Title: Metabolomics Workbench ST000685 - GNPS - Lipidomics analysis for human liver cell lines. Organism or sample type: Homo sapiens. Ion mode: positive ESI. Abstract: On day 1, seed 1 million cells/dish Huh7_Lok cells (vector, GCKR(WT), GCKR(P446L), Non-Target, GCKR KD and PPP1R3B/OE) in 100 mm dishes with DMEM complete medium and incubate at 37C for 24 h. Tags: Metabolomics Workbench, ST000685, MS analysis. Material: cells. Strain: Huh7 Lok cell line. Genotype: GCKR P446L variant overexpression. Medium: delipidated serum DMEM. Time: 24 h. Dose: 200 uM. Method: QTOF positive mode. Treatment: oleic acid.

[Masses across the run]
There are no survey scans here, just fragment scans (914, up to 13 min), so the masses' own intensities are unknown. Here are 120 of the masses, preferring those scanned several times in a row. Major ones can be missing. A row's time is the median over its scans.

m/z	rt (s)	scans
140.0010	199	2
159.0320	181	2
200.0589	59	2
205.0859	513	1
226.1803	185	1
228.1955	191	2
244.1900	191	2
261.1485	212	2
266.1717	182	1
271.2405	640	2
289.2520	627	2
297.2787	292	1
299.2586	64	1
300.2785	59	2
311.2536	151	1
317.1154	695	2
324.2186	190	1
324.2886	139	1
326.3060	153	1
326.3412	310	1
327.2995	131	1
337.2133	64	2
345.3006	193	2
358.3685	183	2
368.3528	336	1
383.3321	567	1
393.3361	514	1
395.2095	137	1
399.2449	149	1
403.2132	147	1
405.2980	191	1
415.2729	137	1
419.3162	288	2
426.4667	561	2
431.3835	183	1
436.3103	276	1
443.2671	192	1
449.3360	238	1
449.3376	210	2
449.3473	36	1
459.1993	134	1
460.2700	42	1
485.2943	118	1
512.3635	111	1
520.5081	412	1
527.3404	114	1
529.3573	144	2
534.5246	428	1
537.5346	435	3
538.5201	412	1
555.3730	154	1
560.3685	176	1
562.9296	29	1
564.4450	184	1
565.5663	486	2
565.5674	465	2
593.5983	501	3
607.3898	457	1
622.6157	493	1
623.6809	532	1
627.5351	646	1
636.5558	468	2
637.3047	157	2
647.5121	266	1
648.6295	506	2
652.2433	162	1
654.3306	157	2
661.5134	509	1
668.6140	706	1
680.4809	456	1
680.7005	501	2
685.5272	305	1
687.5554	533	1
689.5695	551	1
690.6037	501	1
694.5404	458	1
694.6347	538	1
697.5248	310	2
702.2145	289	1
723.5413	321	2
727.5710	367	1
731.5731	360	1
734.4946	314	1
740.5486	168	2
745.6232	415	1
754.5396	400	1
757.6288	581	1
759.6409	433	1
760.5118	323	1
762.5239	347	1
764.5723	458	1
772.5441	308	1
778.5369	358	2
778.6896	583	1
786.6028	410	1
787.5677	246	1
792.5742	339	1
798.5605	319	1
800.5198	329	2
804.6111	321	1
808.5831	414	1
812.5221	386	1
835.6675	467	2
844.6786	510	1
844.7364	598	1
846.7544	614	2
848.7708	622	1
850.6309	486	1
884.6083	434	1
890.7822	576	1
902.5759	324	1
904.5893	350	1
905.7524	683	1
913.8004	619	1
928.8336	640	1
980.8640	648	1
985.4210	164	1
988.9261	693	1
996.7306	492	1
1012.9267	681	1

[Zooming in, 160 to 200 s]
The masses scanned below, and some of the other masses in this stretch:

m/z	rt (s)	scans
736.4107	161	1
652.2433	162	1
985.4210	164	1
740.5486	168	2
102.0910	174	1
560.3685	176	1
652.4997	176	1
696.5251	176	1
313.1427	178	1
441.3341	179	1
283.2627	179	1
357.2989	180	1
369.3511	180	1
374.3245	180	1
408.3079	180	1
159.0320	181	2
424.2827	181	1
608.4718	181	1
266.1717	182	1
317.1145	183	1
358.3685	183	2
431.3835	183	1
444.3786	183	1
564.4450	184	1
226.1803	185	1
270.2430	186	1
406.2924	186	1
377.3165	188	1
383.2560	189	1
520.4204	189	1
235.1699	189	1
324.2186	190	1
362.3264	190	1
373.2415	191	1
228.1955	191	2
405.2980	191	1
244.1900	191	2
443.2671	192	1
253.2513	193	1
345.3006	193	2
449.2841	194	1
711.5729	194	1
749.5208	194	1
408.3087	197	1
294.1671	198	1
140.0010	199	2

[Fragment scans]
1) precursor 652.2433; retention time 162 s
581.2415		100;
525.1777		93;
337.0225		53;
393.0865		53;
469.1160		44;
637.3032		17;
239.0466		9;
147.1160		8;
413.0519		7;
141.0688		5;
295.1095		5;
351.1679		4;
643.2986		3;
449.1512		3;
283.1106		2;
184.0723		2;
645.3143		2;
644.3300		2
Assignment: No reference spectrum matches. Formula candidates: C27H42NO17+, score 0.48. By mass alone: 147.1160 C11H15+, 141.0688 C11H9+.

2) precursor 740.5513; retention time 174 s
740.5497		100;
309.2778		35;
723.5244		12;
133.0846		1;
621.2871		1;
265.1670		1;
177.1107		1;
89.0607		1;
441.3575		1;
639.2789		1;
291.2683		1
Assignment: C38H78NO12+; most likely C38H74O12 as [M+NH4]+. No structure assigned. Likely class: Fatty Acyls.
Chance of each structure for C38H74O12 [M+NH4]+: CCCCCCCCC=CCCCCCCCC(=O)OCCOCCOCCOCCOCCOCCOCCOCCOCCOCCO (in silico) 0.19; other 0.81
Assigned peaks: 309.2778 C20H37O2+; 723.5244 C38H75O12+; 740.5497 precursor

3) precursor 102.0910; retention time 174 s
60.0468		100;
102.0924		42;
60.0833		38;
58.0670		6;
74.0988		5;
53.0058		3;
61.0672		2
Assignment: Tentative composition C5H12NO+.

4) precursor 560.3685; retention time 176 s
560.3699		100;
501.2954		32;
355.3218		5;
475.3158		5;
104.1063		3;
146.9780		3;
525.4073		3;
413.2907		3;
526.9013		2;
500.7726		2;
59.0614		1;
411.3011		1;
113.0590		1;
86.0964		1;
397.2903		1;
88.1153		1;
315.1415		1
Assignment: C27H56NNaO7P+; most likely C27H56NO7P as [M+Na]+. No structure assigned. Likely class: Glycerophospholipids.
Assigned peaks: 104.1063 C5H14NO+; 501.2954 C24H47NaO7P+; 560.3699 precursor

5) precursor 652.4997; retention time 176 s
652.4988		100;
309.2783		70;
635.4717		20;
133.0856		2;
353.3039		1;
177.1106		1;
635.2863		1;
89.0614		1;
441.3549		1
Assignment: C34H70NO10+; most likely C34H66O10 as [M+NH4]+. No structure assigned.
Chance of each structure for C34H66O10 [M+NH4]+: CCCCCCCCC=CCCCCCCCC(=O)OCCOCCOCCOCCOCCOCCOCCOCCO 0.46; other 0.54
Assigned peaks: 309.2783 C20H37O2+; 635.4717 C34H67O10+; 652.4988 precursor

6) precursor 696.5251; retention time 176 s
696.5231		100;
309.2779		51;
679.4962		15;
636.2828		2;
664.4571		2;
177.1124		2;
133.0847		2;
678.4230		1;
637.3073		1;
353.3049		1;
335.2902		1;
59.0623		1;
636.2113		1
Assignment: [M+NH4]+ of C36H70O11; a weak lead is CCCCCCCCC=CCCCCCCCC(=O)OCCOCCOCCOCCOCCOCCOCCOCCOCCO or something close to it. Likely class: Fatty Acyls.
Assigned peaks: 309.2779 C20H37O2+; 679.4962 C36H71O11+; 696.5231 precursor

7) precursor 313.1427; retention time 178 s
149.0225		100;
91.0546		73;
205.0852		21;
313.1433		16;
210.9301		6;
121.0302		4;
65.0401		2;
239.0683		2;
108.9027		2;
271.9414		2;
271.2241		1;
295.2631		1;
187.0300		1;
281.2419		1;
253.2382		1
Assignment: [M+H]+ of C19H20O4; a weak lead is Benzyl butyl phthalate, CCCCOC(=O)c1ccccc1C(=O)OCc1ccccc1 or something close to it.
Assigned peaks: 91.0546 C7H7+; 149.0225 C8H5O3+; 205.0852 C12H13O3+; 313.1433 precursor

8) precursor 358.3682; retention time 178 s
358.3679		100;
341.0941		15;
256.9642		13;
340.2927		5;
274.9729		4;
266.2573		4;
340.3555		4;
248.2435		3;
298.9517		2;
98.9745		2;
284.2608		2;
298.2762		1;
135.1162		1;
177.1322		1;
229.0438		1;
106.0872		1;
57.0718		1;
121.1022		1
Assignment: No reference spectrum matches. No confident formula. Losses from the precursor: H2O to 340.3555. By mass alone: 135.1162 C10H15+.

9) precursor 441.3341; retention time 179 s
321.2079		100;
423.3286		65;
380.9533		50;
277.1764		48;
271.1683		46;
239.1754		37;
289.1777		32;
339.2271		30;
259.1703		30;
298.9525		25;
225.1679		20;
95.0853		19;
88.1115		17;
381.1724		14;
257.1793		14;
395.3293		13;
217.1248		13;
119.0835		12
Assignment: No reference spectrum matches. No confident formula. Losses from the precursor: CH2O2 to 395.3293. By mass alone: 95.0853 C7H11+, 88.1115 C5H14N+.

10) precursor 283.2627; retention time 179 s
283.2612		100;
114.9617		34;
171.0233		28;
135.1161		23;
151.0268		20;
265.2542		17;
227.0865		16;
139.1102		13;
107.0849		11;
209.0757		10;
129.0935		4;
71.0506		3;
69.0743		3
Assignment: Tentative composition C18H35O2+.

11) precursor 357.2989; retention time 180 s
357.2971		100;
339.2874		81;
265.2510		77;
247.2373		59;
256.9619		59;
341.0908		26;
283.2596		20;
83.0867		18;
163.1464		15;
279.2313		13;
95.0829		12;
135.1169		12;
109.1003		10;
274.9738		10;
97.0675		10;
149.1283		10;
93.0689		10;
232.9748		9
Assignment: The ion is C21H41O4+. A better scan would help confirm this.

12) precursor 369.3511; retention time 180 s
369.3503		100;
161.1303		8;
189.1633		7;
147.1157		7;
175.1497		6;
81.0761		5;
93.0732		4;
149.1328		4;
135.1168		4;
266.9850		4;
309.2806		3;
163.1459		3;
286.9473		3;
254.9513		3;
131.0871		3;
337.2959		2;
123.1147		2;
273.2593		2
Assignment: The ion is C27H45+.

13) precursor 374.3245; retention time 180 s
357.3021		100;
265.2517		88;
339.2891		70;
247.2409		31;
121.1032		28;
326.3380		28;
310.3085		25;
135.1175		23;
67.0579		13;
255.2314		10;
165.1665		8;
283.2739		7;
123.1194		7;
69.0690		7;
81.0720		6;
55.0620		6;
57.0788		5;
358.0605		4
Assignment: Tentative composition C21H44NO4+. This ion alone may not settle the call.
Assigned peaks: 69.0690 C5H9+; 247.2409 C18H31+; 255.2314 C16H31O2+; 265.2517 C18H33O+; 310.3085 C20H40NO+; 339.2891 C21H39O3+

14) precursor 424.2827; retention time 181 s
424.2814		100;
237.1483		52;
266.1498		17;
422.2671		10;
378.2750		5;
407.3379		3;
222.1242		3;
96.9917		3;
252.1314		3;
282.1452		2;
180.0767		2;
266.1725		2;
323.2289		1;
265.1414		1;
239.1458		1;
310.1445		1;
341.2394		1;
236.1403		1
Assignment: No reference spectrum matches. Formula candidates: C20H43NO6P+, score 0.31.

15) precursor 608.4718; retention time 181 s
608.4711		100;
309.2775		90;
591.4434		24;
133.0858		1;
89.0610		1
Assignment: C32H66NO9+; most likely C32H62O9 as [M+NH4]+. No structure assigned. Likely class: Fatty Acyls.
Chance of each structure for C32H62O9 [M+NH4]+: CCCCCCCCC=CCCCCCCCC(=O)OCCOCCOCCOCCOCCOCCOCCO (in silico) 0.16; other 0.84
Assigned peaks: 309.2775 C20H37O2+; 591.4434 C32H63O9+; 608.4711 precursor

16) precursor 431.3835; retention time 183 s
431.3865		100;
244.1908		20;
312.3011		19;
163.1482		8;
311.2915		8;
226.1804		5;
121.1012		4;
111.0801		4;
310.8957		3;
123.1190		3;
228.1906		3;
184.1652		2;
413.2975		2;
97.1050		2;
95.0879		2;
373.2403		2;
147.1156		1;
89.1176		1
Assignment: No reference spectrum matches. Formula candidates: C24H51N2O4+, score 0.64. If C24H51N2O4+: fragments: 311.2915 C20H39O2+, 244.1908 C13H26NO3+, 226.1804 C13H24NO2+, 163.1482 C12H19+, 147.1156 C11H15+, 121.1012 C9H13+, 111.0801 C7H11O+.

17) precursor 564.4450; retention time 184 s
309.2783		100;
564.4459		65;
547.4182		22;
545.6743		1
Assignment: Tentative composition C30H62NO8+.
Assigned peaks: 309.2783 C20H37O2+; 547.4182 C30H59O8+; 564.4459 precursor

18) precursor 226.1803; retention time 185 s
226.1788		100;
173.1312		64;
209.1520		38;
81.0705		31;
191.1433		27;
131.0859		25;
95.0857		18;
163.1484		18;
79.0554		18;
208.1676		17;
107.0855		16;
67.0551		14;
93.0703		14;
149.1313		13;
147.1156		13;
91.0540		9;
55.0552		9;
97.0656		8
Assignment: The ion is C13H24NO2+.
Assigned peaks: 67.0551 C5H7+; 81.0705 C6H9+; 91.0540 C7H7+; 93.0703 C7H9+; 95.0857 C7H11+; 97.0656 C6H9O+; 107.0855 C8H11+; 131.0859 C10H11+; 147.1156 C11H15+; 149.1313 C11H17+; 163.1484 C12H19+; 173.1312 C13H17+; 191.1433 C13H19O+; 208.1676 C13H22NO+; 209.1520 C13H21O2+; 226.1788 precursor

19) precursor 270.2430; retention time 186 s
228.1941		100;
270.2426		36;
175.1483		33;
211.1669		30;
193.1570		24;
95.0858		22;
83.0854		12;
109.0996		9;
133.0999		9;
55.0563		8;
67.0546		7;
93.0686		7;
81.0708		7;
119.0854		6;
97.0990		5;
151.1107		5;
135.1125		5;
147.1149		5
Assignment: The ion is C16H32NO2+.
Assigned peaks: 67.0546 C5H7+; 83.0854 C6H11+; 93.0686 C7H9+; 95.0858 C7H11+; 109.0996 C8H13+; 119.0854 C9H11+; 133.0999 C10H13+; 175.1483 C13H19+; 193.1570 C13H21O+; 228.1941 C13H26NO2+; 270.2426 precursor

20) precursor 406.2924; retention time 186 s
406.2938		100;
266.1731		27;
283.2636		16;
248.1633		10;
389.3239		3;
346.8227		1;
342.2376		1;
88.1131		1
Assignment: Tentative composition C22H41NNaO4+.
Assigned peaks: 283.2636 C18H35O2+; 406.2938 precursor

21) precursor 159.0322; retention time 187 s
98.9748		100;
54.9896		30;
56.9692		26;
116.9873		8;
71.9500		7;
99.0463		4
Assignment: Likely inorganic or metal-containing ion.

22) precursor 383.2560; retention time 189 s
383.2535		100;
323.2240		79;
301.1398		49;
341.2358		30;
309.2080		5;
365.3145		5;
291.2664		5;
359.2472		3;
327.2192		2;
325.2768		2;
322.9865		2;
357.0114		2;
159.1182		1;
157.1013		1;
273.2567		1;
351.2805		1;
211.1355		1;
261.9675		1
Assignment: The ion is C20H40KO4+. This ion alone may not settle the call. Some main peaks are unassigned, so the spectrum may be mixed.

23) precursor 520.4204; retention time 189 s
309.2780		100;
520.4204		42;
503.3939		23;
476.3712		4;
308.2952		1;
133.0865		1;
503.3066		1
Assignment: C28H58NO7+; most likely C28H54O7 as [M+NH4]+. No structure assigned. Some main peaks are unassigned, so the spectrum may be mixed.

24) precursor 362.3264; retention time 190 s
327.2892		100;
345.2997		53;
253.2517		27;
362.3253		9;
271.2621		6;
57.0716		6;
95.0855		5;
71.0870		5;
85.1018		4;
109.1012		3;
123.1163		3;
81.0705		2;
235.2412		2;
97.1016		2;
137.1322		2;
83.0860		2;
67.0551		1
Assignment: Probably MG 17:0, C20H40O4, as [M+NH4]+.
Assigned peaks: 95.0855 C7H11+; 253.2517 C17H33O+; 271.2621 C17H35O2+; 327.2892 C20H39O3+; 345.2997 C20H41O4+; 362.3253 precursor

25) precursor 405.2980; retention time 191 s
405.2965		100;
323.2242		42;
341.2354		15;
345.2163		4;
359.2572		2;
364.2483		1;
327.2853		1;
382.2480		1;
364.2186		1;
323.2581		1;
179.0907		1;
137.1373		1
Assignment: Tentative composition C23H42NaO4+. This ion alone may not settle the call.

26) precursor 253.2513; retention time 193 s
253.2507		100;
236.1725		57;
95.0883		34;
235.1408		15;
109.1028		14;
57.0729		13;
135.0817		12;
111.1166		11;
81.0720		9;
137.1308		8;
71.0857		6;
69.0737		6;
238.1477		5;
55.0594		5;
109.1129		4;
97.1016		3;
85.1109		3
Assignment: The ion is C17H33O+. A better scan would help confirm this.

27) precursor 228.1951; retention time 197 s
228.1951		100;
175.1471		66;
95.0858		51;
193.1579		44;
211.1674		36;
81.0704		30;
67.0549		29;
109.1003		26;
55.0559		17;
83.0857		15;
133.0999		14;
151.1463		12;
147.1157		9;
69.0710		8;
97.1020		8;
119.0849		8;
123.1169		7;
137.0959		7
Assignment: The ion is C13H26NO2+. Likely class: Fatty Acyls.
Assigned peaks: 67.0549 C5H7+; 81.0704 C6H9+; 83.0857 C6H11+; 95.0858 C7H11+; 109.1003 C8H13+; 119.0849 C9H11+; 123.1169 C9H15+; 133.0999 C10H13+; 147.1157 C11H15+; 175.1471 C13H19+; 193.1579 C13H21O+; 211.1674 C13H23O2+; 228.1951 precursor

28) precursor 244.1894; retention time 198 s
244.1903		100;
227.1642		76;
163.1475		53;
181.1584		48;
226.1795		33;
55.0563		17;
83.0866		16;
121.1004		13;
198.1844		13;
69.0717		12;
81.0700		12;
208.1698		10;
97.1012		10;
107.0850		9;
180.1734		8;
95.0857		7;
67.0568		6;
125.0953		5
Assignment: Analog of Brassylic acid (O=C(O)CCCCCCCCCCCC(=O)O); mass difference -0.9840, +HN -O. That gives C13H25NO3 ([M+H]+). The scaffold is a hypothesis.
Assigned peaks: 81.0700 C6H9+; 95.0857 C7H11+; 97.1012 C7H13+; 107.0850 C8H11+; 121.1004 C9H13+; 125.0953 C8H13O+; 163.1475 C12H19+; 180.1734 C12H22N+; 181.1584 C12H21O+; 198.1844 C12H24NO+; 208.1698 C13H22NO+; 226.1795 C13H24NO2+; 227.1642 C13H23O3+; 244.1903 precursor

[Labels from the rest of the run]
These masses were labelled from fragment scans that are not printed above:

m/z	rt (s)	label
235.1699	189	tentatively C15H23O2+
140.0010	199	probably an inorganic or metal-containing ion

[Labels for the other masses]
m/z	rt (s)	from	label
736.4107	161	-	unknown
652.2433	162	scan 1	unknown
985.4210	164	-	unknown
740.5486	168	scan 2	probably C38H74O12 [M+NH4]+, in a PEG-type series, so probably a contaminant
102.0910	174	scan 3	tentatively C5H12NO+
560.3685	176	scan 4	probably C27H56NO7P [M+Na]+
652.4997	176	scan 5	probably C34H66O10 [M+NH4]+, in a PEG-type series, so probably a contaminant
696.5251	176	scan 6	tentatively CCCCCCCCC=CCCCCCCCC(=O)OCCOCCOCCOCCOCCOCCOCCOCCOCCO or an isomer, C36H70O11 [M+NH4]+, usually a lab contaminant
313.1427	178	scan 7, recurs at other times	tentatively Benzyl butyl phthalate or an isomer, C19H20O4 [M+H]+, usually a lab contaminant (perhaps background, or a peak's tail)
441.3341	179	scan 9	unknown
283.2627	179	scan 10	tentatively C18H35O2+
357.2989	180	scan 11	probably C21H41O4+
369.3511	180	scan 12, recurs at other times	probably C27H45+ (perhaps background, or a peak's tail)
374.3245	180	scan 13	tentatively C21H44NO4+
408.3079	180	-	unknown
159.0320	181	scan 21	probably an inorganic or metal-containing ion
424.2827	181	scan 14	unknown
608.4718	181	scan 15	probably C32H62O9 [M+NH4]+, in a PEG-type series, so probably a contaminant
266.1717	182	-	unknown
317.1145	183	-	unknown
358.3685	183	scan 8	unknown
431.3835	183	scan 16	unknown
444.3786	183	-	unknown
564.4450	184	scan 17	tentatively C30H62NO8+, in a PEG-type series, so probably a contaminant
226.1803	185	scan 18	C13H24NO2+
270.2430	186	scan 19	C16H32NO2+
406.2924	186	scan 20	tentatively C22H41NNaO4+
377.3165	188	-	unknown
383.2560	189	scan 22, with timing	probably [M+K]+ of the molecule that gives 362.3264 (likely MG 17:0)
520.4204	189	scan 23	probably C28H54O7 [M+NH4]+ (the spectrum may be mixed), in a PEG-type series, so probably a contaminant
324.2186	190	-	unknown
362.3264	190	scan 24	likely MG 17:0, C20H40O4 [M+NH4]+
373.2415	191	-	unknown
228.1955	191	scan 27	C13H26NO2+
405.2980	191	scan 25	tentatively C23H42NaO4+
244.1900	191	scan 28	probably C13H25NO3 [M+H]+
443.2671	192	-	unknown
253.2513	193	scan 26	probably C17H33O+
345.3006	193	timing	probably [M+H]+ of the molecule that gives 362.3264 (likely MG 17:0)
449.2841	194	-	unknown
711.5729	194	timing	probably [2M+Na]+ of the molecule that gives 362.3264 (likely MG 17:0)
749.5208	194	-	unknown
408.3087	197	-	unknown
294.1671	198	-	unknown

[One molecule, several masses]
- At 190 s, 4 masses probably come from one molecule, likely MG 17:0 (C20H40O4): 362.3264 [M+NH4]+, 345.3006 [M+H]+, 383.2560 [M+K]+ and 711.5729 [2M+Na]+.